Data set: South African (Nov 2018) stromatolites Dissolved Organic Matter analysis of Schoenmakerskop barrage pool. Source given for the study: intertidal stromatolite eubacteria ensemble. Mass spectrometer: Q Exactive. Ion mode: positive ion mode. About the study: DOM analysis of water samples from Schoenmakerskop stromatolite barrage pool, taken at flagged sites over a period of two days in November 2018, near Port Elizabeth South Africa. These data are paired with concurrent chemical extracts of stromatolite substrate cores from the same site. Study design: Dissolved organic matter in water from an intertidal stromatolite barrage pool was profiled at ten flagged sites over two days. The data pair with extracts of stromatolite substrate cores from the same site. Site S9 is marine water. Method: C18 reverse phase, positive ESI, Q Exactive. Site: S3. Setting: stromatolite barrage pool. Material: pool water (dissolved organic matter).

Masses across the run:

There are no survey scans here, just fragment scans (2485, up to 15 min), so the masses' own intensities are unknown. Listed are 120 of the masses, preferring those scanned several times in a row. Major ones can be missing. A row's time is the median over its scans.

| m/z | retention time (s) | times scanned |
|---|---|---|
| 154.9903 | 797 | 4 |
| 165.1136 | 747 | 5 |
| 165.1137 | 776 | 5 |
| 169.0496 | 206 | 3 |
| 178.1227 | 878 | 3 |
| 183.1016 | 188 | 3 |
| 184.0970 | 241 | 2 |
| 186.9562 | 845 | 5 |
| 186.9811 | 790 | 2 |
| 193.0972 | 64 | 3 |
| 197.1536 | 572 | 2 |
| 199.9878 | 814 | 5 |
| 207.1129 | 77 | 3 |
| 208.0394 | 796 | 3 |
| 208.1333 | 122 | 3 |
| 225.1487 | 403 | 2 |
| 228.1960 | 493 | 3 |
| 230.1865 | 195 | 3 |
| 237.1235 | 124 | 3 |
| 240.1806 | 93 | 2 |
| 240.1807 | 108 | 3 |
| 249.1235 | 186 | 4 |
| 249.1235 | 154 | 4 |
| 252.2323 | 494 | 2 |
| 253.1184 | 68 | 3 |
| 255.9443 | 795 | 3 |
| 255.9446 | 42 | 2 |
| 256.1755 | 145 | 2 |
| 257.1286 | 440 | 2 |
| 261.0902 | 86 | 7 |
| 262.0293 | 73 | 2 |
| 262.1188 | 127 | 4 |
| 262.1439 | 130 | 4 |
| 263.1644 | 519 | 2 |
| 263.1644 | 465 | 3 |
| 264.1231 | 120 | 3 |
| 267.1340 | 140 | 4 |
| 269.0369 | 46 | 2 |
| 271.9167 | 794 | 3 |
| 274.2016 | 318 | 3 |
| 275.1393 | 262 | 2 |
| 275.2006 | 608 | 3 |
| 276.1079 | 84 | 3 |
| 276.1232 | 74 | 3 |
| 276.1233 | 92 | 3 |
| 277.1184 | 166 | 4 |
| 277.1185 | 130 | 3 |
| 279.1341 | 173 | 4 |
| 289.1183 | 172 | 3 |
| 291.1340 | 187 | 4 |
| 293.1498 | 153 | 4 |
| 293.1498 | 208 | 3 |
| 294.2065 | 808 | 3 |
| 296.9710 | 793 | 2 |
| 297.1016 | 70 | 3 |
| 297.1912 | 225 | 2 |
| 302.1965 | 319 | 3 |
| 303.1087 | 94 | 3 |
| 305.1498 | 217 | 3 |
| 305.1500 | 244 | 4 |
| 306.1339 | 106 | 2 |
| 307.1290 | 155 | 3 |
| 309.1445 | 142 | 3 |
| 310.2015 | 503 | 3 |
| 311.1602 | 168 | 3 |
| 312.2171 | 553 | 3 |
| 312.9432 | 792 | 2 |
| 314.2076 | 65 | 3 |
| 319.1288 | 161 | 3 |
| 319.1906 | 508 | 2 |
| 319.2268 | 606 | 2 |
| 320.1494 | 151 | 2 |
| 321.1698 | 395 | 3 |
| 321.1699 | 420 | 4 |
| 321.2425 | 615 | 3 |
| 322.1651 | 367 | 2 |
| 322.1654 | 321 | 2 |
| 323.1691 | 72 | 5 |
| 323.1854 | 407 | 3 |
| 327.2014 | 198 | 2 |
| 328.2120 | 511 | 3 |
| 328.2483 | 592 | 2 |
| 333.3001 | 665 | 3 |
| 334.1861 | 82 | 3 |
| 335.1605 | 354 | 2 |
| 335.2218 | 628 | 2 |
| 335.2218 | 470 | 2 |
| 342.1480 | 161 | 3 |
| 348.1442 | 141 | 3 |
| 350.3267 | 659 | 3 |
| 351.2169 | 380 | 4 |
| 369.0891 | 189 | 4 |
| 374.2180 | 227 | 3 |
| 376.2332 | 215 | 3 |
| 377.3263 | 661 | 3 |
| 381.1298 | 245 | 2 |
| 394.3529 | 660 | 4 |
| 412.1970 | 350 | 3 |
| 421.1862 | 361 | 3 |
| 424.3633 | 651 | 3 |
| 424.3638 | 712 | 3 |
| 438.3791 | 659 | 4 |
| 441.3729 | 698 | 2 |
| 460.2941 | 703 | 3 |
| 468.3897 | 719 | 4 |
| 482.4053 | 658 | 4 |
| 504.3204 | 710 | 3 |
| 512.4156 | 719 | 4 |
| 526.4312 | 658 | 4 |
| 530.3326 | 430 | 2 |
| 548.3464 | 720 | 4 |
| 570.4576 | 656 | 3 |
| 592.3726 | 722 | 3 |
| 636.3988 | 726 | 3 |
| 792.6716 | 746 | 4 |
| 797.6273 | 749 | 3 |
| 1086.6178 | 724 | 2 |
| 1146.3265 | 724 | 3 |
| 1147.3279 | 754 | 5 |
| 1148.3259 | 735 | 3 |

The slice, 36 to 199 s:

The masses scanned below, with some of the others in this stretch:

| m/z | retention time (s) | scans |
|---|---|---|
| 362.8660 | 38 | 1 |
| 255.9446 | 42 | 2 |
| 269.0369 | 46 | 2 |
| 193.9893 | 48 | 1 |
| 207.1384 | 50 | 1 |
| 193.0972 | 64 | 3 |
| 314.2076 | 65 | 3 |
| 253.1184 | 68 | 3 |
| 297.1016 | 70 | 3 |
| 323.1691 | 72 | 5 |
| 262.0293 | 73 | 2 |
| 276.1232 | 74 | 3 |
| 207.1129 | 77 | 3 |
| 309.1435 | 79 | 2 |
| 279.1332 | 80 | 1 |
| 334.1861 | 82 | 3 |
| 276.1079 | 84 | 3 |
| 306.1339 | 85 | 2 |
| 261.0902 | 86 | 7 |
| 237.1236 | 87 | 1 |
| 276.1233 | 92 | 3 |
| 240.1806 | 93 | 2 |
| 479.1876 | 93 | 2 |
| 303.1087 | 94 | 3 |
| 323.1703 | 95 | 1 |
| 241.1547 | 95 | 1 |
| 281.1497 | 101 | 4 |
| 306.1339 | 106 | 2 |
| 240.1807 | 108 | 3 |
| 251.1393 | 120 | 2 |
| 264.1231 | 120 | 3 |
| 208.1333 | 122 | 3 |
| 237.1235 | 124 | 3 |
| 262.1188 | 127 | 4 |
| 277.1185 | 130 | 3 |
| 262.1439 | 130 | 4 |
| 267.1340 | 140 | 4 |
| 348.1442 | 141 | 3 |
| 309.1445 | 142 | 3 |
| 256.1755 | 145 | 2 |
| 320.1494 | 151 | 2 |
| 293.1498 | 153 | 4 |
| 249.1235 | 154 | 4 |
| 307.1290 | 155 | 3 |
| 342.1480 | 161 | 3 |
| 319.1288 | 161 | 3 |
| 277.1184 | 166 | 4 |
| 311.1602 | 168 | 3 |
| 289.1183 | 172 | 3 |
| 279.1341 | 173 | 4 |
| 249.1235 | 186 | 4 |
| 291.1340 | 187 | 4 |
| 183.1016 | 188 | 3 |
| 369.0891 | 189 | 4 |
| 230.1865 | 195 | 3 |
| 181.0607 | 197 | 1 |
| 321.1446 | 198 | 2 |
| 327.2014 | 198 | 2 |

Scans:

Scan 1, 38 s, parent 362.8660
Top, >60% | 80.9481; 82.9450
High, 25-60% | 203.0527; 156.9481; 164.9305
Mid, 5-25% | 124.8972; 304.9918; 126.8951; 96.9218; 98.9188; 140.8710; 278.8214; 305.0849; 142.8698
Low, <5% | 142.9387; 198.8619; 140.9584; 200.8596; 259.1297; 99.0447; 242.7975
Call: Reads as inorganic or metal-containing ion.

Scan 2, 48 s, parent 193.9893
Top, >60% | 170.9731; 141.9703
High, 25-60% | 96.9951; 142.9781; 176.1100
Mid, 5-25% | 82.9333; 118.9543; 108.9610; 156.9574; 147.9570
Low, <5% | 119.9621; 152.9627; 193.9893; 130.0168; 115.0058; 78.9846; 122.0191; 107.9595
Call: Reads as inorganic or metal-containing ion.

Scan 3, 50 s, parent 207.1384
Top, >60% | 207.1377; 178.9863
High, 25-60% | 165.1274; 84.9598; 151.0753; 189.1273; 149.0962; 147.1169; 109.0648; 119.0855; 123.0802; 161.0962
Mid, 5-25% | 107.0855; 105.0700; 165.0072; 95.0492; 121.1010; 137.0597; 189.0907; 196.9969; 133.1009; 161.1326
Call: The ion is C13H19O2+.
Structure candidates for C13H18O2 [M+H]+, most likely first: 4-Oxo-b-ionone, CC(=O)C=CC1=C(C)C(=O)CCC1(C)C (0.11); 3,5,5-trimethyl-4-[(E)-3-oxobut-1-enyl]cyclohex-2-en-1-one, CC(=O)C=CC1C(C)=CC(=O)CC1(C)C (0.06); something else (0.83)
Peak assignments: 207.1377 = C13H19O2+ (precursor); 189.1273 = C13H17O+ (H2O lost); 165.1274 = C11H17O+ (C2H2O lost); 161.1326 = C12H17+ (CH2O2 lost); 161.0962 = C11H13O+ (C2H6O lost); 151.0753 = C9H11O2+ (C4H8 lost); 149.0962 = C10H13O+ (C3H6O lost); 147.1169 = C11H15+ (C2H4O2 lost); 137.0597 = C8H9O2+ (C5H10 lost); 119.0855 = C9H11+ (C4H8O2 lost); 109.0648 = C7H9O+ (C6H10O lost); 107.0855 = C8H11+; 105.0700 = C8H9+; 95.0492 = C6H7O+

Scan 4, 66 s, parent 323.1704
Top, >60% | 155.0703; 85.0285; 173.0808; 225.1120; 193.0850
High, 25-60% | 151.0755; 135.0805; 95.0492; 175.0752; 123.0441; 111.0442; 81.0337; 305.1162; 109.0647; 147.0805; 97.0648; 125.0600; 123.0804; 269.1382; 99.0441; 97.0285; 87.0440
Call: Precursor loses 3 H2O to 269.1382. Ranked ion formulas (unconfirmed): C14H27O8+ 0.82. Top candidate: [M+H]+ of C14H26O8. Under C14H27O8+: fragment formulas: 269.1382 C14H21O5+, 225.1120 C12H17O4+, 193.0850 C11H13O3+, 175.0752 C11H11O2+, 173.0808 C8H13O4+, 155.0703 C8H11O3+, 151.0755 C9H11O2+, 147.0805 C10H11O+, 135.0805 C9H11O+, 125.0600 C7H9O2+, 123.0441 C7H7O2+, 111.0442 C6H7O2+, 109.0647 C7H9O+, 99.0441 C5H7O2+, 97.0648 C6H9O+, 97.0285 C5H5O2+, 95.0492 C6H7O+, 87.0440 C4H7O2+, 85.0285 C4H5O2+, 81.0337 C5H5O+.

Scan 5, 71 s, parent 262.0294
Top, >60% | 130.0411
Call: [M+H]+ of C8H8FN3O4S; best candidate, uncertain: Emtricitabine carboxylic acid, Nc1nc(=O)n(C2CSC(C(=O)O)O2)cc1F.
Structure candidates for C8H8FN3O4S [M+H]+, most likely first: Emtricitabine carboxylic acid, Nc1nc(=O)n(C2CSC(C(=O)O)O2)cc1F (0.60); something else (0.40)
Peak assignments: 130.0411 = C4H5FN3O+

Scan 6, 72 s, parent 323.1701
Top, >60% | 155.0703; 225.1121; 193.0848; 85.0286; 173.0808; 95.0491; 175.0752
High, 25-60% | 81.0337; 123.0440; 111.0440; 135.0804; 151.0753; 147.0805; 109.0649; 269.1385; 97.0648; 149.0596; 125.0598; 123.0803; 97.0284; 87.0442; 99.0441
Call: Precursor loses 3 H2O to 269.1385. Fragments with one fitting formula: 173.0808 C8H13O4+, 123.0440 C7H7O2+, 111.0440 C6H7O2+, 109.0649 C7H9O+, 99.0441 C5H7O2+, 97.0648 C6H9O+, 97.0284 C5H5O2+, 95.0491 C6H7O+, 87.0442 C4H7O2+, 85.0286 C4H5O2+, 81.0337 C5H5O+.

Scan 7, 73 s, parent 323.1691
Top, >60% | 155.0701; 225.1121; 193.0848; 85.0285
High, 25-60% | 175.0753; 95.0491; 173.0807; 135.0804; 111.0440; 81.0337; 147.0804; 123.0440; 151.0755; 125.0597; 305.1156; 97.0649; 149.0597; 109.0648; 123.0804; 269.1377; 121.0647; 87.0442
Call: Precursor loses 3 H2O to 269.1377. Fragments with one fitting formula: 173.0807 C8H13O4+, 155.0701 C8H11O3+, 151.0755 C9H11O2+, 135.0804 C9H11O+, 125.0597 C7H9O2+, 123.0440 C7H7O2+, 121.0647 C8H9O+, 111.0440 C6H7O2+, 109.0648 C7H9O+, 97.0649 C6H9O+, 95.0491 C6H7O+, 87.0442 C4H7O2+, 85.0285 C4H5O2+, 81.0337 C5H5O+.

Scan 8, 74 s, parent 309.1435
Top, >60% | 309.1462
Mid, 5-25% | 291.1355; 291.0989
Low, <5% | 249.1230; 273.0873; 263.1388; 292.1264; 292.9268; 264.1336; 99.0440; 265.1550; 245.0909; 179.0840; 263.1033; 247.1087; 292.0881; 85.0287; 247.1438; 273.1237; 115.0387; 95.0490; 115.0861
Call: Tentative composition C15H21N2O5+. A better scan would help confirm this.

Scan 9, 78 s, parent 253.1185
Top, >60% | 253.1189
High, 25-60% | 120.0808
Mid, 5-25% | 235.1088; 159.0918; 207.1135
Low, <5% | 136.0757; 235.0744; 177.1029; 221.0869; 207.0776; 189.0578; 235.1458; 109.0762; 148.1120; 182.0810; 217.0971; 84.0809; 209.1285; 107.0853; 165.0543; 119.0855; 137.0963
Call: Ion C12H17N2O4+, likely [M+H]+ of C12H16N2O4; structure open.
Peak assignments: 253.1189 = C12H17N2O4+ (precursor); 217.0971 = C12H13N2O2+ (2 H2O lost); 209.1285 = C11H17N2O2+ (CO2 lost); 207.1135 = C11H15N2O2+ (CH2O2 lost); 182.0810 = C9H12NO3+ (C3H5NO lost); 177.1029 = C10H13N2O+ (C2H4O3 lost); 165.0543 = C9H9O3+ (C3H8N2O lost); 159.0918 = C10H11N2+ (C2H6O4 lost); 148.1120 = C10H14N+; 137.0963 = C9H13O+; 136.0757 = C8H10NO+; 120.0808 = C8H10N+; 119.0855 = C9H11+; 109.0762 = C6H9N2+; 107.0853 = C8H11+; 84.0809 = C5H10N+

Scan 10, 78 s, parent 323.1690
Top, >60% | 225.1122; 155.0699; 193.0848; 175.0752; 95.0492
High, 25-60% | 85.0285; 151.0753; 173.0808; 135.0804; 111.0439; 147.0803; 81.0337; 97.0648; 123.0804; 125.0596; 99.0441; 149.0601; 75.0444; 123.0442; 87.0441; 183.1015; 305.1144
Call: Fragments with one fitting formula: 173.0808 C8H13O4+, 155.0699 C8H11O3+, 151.0753 C9H11O2+, 135.0804 C9H11O+, 125.0596 C7H9O2+, 123.0442 C7H7O2+, 111.0439 C6H7O2+, 99.0441 C5H7O2+, 97.0648 C6H9O+, 95.0492 C6H7O+, 87.0441 C4H7O2+, 85.0285 C4H5O2+, 81.0337 C5H5O+, 75.0444 C3H7O2+.

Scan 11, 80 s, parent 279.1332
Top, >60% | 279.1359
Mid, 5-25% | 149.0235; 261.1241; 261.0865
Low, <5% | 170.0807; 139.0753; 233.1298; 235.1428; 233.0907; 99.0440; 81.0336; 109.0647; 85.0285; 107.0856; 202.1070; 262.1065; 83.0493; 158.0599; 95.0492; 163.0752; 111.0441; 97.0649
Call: Precursor loses CO2 to 235.1428, C2H6O to 233.0907. Fragments with one fitting formula: 170.0807 C8H12NO3+, 139.0753 C8H11O2+, 111.0441 C6H7O2+, 109.0647 C7H9O+, 107.0856 C8H11+, 99.0440 C5H7O2+, 97.0649 C6H9O+, 95.0492 C6H7O+, 85.0285 C4H5O2+, 83.0493 C5H7O+, 81.0336 C5H5O+.

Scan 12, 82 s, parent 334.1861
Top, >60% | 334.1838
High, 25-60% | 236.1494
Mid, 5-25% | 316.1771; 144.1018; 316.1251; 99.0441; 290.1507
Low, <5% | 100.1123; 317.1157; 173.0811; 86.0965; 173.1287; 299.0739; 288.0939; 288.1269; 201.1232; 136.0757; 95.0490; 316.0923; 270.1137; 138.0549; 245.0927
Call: Fragments with one fitting formula: 173.1287 C8H17N2O2+, 173.0811 C8H13O4+, 144.1018 C7H14NO2+, 100.1123 C6H14N+, 99.0441 C5H7O2+, 95.0490 C6H7O+, 86.0965 C5H12N+.

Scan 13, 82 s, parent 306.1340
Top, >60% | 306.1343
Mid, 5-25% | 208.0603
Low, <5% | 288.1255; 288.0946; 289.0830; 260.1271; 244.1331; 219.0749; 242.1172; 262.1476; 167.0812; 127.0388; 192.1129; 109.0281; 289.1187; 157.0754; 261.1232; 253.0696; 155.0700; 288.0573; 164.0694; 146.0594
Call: Ion C16H20NO5+, likely [M+H]+ of C16H19NO5; structure open.
Structure candidates for C16H19NO5 [M+H]+, most likely first: CCCCC1(O)CC(=O)OCc2c1cc1n(c2=O)CCC1=O (0.17); something else (0.83)
Peak assignments: 306.1343 = C16H20NO5+ (precursor); 244.1331 = C15H18NO2+ (CH2O3 lost); 242.1172 = C15H16NO2+ (CH2O2 + H2O lost); 208.0603 = C10H10NO4+ (C6H10O lost); 155.0700 = C8H11O3+; 146.0594 = C9H8NO+; 127.0388 = C6H7O3+; 109.0281 = C6H5O2+

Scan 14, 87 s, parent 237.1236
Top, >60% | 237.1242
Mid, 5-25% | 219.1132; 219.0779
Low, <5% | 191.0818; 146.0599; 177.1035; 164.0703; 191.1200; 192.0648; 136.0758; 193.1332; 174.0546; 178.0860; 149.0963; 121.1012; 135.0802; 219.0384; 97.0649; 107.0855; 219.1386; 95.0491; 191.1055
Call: Likely Cyclobarbital, CCC1(C2=CCCCC2)C(=O)NC(=O)NC1=O (C12H16N2O3, [M+H]+).
Structure candidates for C12H16N2O3 [M+H]+, most likely first: Cyclobarbital, CCC1(C2=CCCCC2)C(=O)NC(=O)NC1=O (0.77); 3-(4-aminophenyl)-2-(propanoylamino)propanoic acid, CCC(=O)NC(Cc1ccc(N)cc1)C(=O)O (0.03); something else (0.20)
Peak assignments: 237.1242 = C12H17N2O3+ (precursor); 219.1132 = C12H15N2O2+ (H2O lost); 193.1332 = C11H17N2O+ (CO2 lost); 192.0648 = C10H10NO3+ (C2H7N lost); 191.0818 = C10H11N2O2+ (C2H6O lost); 178.0860 = C10H12NO2+ (C2H5NO lost); 174.0546 = C10H8NO2+; 164.0703 = C9H10NO2+ (C3H7NO lost); 149.0963 = C10H13O+ (C2H4N2O2 lost); 146.0599 = C9H8NO+ (C3H9NO2 lost); 136.0758 = C8H10NO+; 135.0802 = C9H11O+; 107.0855 = C8H11+; 97.0649 = C6H9O+; 95.0491 = C6H7O+

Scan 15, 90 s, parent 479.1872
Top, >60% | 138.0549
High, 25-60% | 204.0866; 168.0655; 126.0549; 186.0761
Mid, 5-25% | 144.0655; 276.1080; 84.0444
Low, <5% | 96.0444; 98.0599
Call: [M+H-H2O]+ of C19H32N2O13; probably (NAG)(NAM)-None, CC(=O)NC1C(OC2C(CO)OC(O)C(NC(C)=O)C2OC(C)C(=O)O)OC(CO)C(O)C1O or a near isomer. Likely class: Organooxygen compounds.
Structure candidates, most likely first: (NAG)(NAM)-None, CC(=O)NC1C(OC2C(CO)OC(O)C(NC(C)=O)C2OC(C)C(=O)O)OC(CO)C(O)C1O as [M+H-H2O]+ (0.48); (NAG)(anNAM)-None, CC(=O)NC1C(OC2C3COC(O3)C(NC(C)=O)C2OC(C)C(=O)O)OC(CO)C(O)C1O as [M+H]+ (0.07); beta-MurNAc-(1->4)-GlcpNAc, CC(=O)NC1C(O)OC(CO)C(OC2OC(CO)C(O)C(OC(C)C(=O)O)C2NC(C)=O)C1O as [M+H-H2O]+ (0.07); CC(=O)NC1C(OC(=O)C(C)OC2C(O)C(CO)OC(O)C2NC(C)=O)OC(CO)C(O)C1O as [M+H-H2O]+ (0.03); something else (0.35)
Peak assignments: 276.1080 = C11H18NO7+; 204.0866 = C8H14NO5+; 186.0761 = C8H12NO4+; 168.0655 = C8H10NO3+; 144.0655 = C6H10NO3+; 138.0549 = C7H8NO2+; 126.0549 = C6H8NO2+; 98.0599 = C5H8NO+; 96.0444 = C5H6NO+; 84.0444 = C4H6NO+

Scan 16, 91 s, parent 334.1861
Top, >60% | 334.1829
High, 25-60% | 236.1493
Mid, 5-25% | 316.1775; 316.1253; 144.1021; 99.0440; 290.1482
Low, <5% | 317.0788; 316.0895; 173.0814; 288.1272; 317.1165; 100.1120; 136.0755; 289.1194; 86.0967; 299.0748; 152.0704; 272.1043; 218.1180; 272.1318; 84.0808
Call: Fragments with one fitting formula: 144.1021 C7H14NO2+, 100.1120 C6H14N+, 99.0440 C5H7O2+, 86.0967 C5H12N+, 84.0808 C5H10N+.

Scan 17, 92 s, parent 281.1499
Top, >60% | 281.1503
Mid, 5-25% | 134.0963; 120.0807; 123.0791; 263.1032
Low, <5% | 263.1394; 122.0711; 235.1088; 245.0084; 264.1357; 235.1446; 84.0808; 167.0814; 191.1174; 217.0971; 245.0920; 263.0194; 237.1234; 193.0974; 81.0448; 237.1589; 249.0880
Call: Ion C14H21N2O4+, likely [M+H]+ of C14H20N2O4; structure open. Likely class: Carboxylic acids and derivatives.
Structure candidates for C14H20N2O4 [M+H]+, most likely first: CNC(Cc1ccccc1)C(=O)NC(C(=O)O)C(C)O (0.13); 2-[[4-(dimethylamino)phenyl]methylamino]pentanedioic acid, CN(C)c1ccc(CNC(CCC(=O)O)C(=O)O)cc1 (0.06); something else (0.81)
Peak assignments: 281.1503 = C14H21N2O4+ (precursor); 263.1394 = C14H19N2O3+ (H2O lost); 237.1589 = C13H21N2O2+ (CO2 lost); 237.1234 = C12H17N2O3+ (C2H4O lost); 235.1446 = C13H19N2O2+ (CH2O2 lost); 217.0971 = C12H13N2O2+; 193.0974 = C10H13N2O2+ (C4H8O2 lost); 191.1174 = C11H15N2O+ (C3H6O3 lost); 167.0814 = C8H11N2O2+; 134.0963 = C9H12N+; 120.0807 = C8H10N+; 84.0808 = C5H10N+; 81.0448 = C4H5N2+

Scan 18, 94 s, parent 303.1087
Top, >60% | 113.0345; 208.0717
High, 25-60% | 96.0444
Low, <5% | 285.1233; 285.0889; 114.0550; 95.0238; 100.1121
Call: Ranked ion formulas (unconfirmed): C14H15N4O4+ 0.60. Top candidate: [M+H]+ of C14H14N4O4. Under C14H15N4O4+: fragments: 208.0717 C9H10N3O3+, 113.0345 C4H5N2O2+, 96.0444 C5H6NO+.

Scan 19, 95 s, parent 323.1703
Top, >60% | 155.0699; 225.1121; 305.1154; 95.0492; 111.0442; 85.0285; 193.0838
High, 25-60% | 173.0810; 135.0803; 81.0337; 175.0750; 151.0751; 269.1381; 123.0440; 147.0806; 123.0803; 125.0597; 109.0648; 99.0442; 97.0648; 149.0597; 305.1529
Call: Precursor loses 3 H2O to 269.1381. Fragments with one fitting formula: 173.0810 C8H13O4+, 123.0440 C7H7O2+, 111.0442 C6H7O2+, 109.0648 C7H9O+, 99.0442 C5H7O2+, 97.0648 C6H9O+, 95.0492 C6H7O+, 85.0285 C4H5O2+, 81.0337 C5H5O+.

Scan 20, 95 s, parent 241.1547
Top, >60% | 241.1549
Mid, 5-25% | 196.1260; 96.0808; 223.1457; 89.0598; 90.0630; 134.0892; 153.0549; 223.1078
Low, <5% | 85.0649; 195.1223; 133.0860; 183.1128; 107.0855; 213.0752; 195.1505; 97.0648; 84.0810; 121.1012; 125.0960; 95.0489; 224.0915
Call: Tentative composition C12H21N2O3+.

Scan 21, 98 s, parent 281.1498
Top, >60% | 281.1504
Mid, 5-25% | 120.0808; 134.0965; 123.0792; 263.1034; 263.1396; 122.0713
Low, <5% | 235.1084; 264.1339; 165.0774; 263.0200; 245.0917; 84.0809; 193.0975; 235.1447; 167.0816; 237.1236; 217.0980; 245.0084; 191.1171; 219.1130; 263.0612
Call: Ion C14H21N2O4+, likely [M+H]+ of C14H20N2O4; structure open. Likely class: Carboxylic acids and derivatives.
Structure candidates for C14H20N2O4 [M+H]+, most likely first: CNC(Cc1ccccc1)C(=O)NC(C(=O)O)C(C)O (0.13); 2-[[4-(dimethylamino)phenyl]methylamino]pentanedioic acid, CN(C)c1ccc(CNC(CCC(=O)O)C(=O)O)cc1 (0.06); something else (0.81)
Peak assignments: 281.1504 = C14H21N2O4+ (precursor); 263.1396 = C14H19N2O3+ (H2O lost); 237.1236 = C12H17N2O3+ (C2H4O lost); 235.1447 = C13H19N2O2+ (CH2O2 lost); 235.1084 = C12H15N2O3+ (C2H6O lost); 219.1130 = C12H15N2O2+ (C2H6O2 lost); 217.0980 = C12H13N2O2+; 193.0975 = C10H13N2O2+ (C4H8O2 lost); 191.1171 = C11H15N2O+ (C3H6O3 lost); 167.0816 = C8H11N2O2+; 134.0965 = C9H12N+; 120.0808 = C8H10N+; 84.0809 = C5H10N+

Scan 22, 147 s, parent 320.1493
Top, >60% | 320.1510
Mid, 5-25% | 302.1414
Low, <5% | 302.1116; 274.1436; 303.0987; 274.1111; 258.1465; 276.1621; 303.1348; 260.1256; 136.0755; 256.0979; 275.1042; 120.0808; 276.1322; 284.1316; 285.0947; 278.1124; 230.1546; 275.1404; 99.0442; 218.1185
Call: Tentative composition C17H22NO5+.

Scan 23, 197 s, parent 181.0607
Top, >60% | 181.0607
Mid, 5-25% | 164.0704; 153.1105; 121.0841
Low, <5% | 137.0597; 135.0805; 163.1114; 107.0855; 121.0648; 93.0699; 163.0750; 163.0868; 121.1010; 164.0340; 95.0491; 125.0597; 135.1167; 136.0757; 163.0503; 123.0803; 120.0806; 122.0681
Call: Precursor loses NH3 to 164.0340, H2O to 163.0503. Fragments with one fitting formula: 137.0597 C8H9O2+, 125.0597 C7H9O2+, 95.0491 C6H7O+, 93.0699 C7H9+.

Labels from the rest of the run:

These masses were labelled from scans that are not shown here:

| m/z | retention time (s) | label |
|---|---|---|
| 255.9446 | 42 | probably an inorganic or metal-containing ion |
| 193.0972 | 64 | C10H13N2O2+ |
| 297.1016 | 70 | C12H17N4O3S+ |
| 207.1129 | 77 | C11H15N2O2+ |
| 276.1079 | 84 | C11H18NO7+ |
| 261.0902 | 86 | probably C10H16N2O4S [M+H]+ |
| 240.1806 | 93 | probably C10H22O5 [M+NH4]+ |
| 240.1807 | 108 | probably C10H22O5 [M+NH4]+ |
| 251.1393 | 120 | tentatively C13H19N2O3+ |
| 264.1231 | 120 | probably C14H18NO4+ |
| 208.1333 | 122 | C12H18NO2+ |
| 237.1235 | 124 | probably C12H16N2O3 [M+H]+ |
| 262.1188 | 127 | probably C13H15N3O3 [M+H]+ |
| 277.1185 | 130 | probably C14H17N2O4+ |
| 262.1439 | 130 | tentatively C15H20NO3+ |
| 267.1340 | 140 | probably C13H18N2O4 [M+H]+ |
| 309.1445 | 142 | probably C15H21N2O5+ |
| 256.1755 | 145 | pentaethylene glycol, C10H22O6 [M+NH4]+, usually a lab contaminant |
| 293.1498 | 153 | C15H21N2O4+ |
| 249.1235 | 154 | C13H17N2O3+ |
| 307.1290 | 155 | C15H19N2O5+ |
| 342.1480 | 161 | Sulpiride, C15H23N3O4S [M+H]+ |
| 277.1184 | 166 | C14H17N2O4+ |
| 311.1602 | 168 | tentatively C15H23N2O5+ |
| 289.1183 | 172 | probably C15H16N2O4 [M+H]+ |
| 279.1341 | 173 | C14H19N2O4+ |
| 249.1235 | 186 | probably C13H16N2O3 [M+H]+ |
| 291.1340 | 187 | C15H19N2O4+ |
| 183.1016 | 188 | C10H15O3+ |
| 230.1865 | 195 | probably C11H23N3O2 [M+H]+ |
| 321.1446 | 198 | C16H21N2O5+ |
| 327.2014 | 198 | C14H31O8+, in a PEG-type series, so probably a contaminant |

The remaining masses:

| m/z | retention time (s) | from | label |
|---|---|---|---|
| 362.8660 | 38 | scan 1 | probably an inorganic or metal-containing ion |
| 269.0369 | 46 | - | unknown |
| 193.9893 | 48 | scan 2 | probably an inorganic or metal-containing ion |
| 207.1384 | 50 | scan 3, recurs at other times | C13H19O2+ (perhaps background, or a peak's tail) |
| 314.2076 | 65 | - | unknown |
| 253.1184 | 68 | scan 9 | probably C12H16N2O4 [M+H]+ |
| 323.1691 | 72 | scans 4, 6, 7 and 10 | unknown |
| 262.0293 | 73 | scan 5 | tentatively Emtricitabine carboxylic acid, C8H8FN3O4S [M+H]+ |
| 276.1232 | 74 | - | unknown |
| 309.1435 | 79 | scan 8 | tentatively C15H21N2O5+ |
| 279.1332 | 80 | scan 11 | unknown |
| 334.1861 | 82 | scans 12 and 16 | unknown |
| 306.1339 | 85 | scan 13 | probably C16H19NO5 [M+H]+ |
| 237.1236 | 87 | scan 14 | likely Cyclobarbital, C12H16N2O3 [M+H]+ |
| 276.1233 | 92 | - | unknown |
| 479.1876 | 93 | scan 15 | likely (NAG)(NAM)-None or an isomer, C19H32N2O13 [M+H-H2O]+ |
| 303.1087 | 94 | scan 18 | unknown |
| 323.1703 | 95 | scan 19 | unknown |
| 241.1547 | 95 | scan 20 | tentatively C12H21N2O3+ |
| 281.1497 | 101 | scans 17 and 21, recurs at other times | probably C14H20N2O4 [M+H]+ (perhaps background, or a peak's tail) |
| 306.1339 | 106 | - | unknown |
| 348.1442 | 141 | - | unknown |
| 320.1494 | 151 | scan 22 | tentatively C17H22NO5+ |
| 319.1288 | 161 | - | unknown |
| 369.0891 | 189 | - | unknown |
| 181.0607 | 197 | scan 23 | unknown |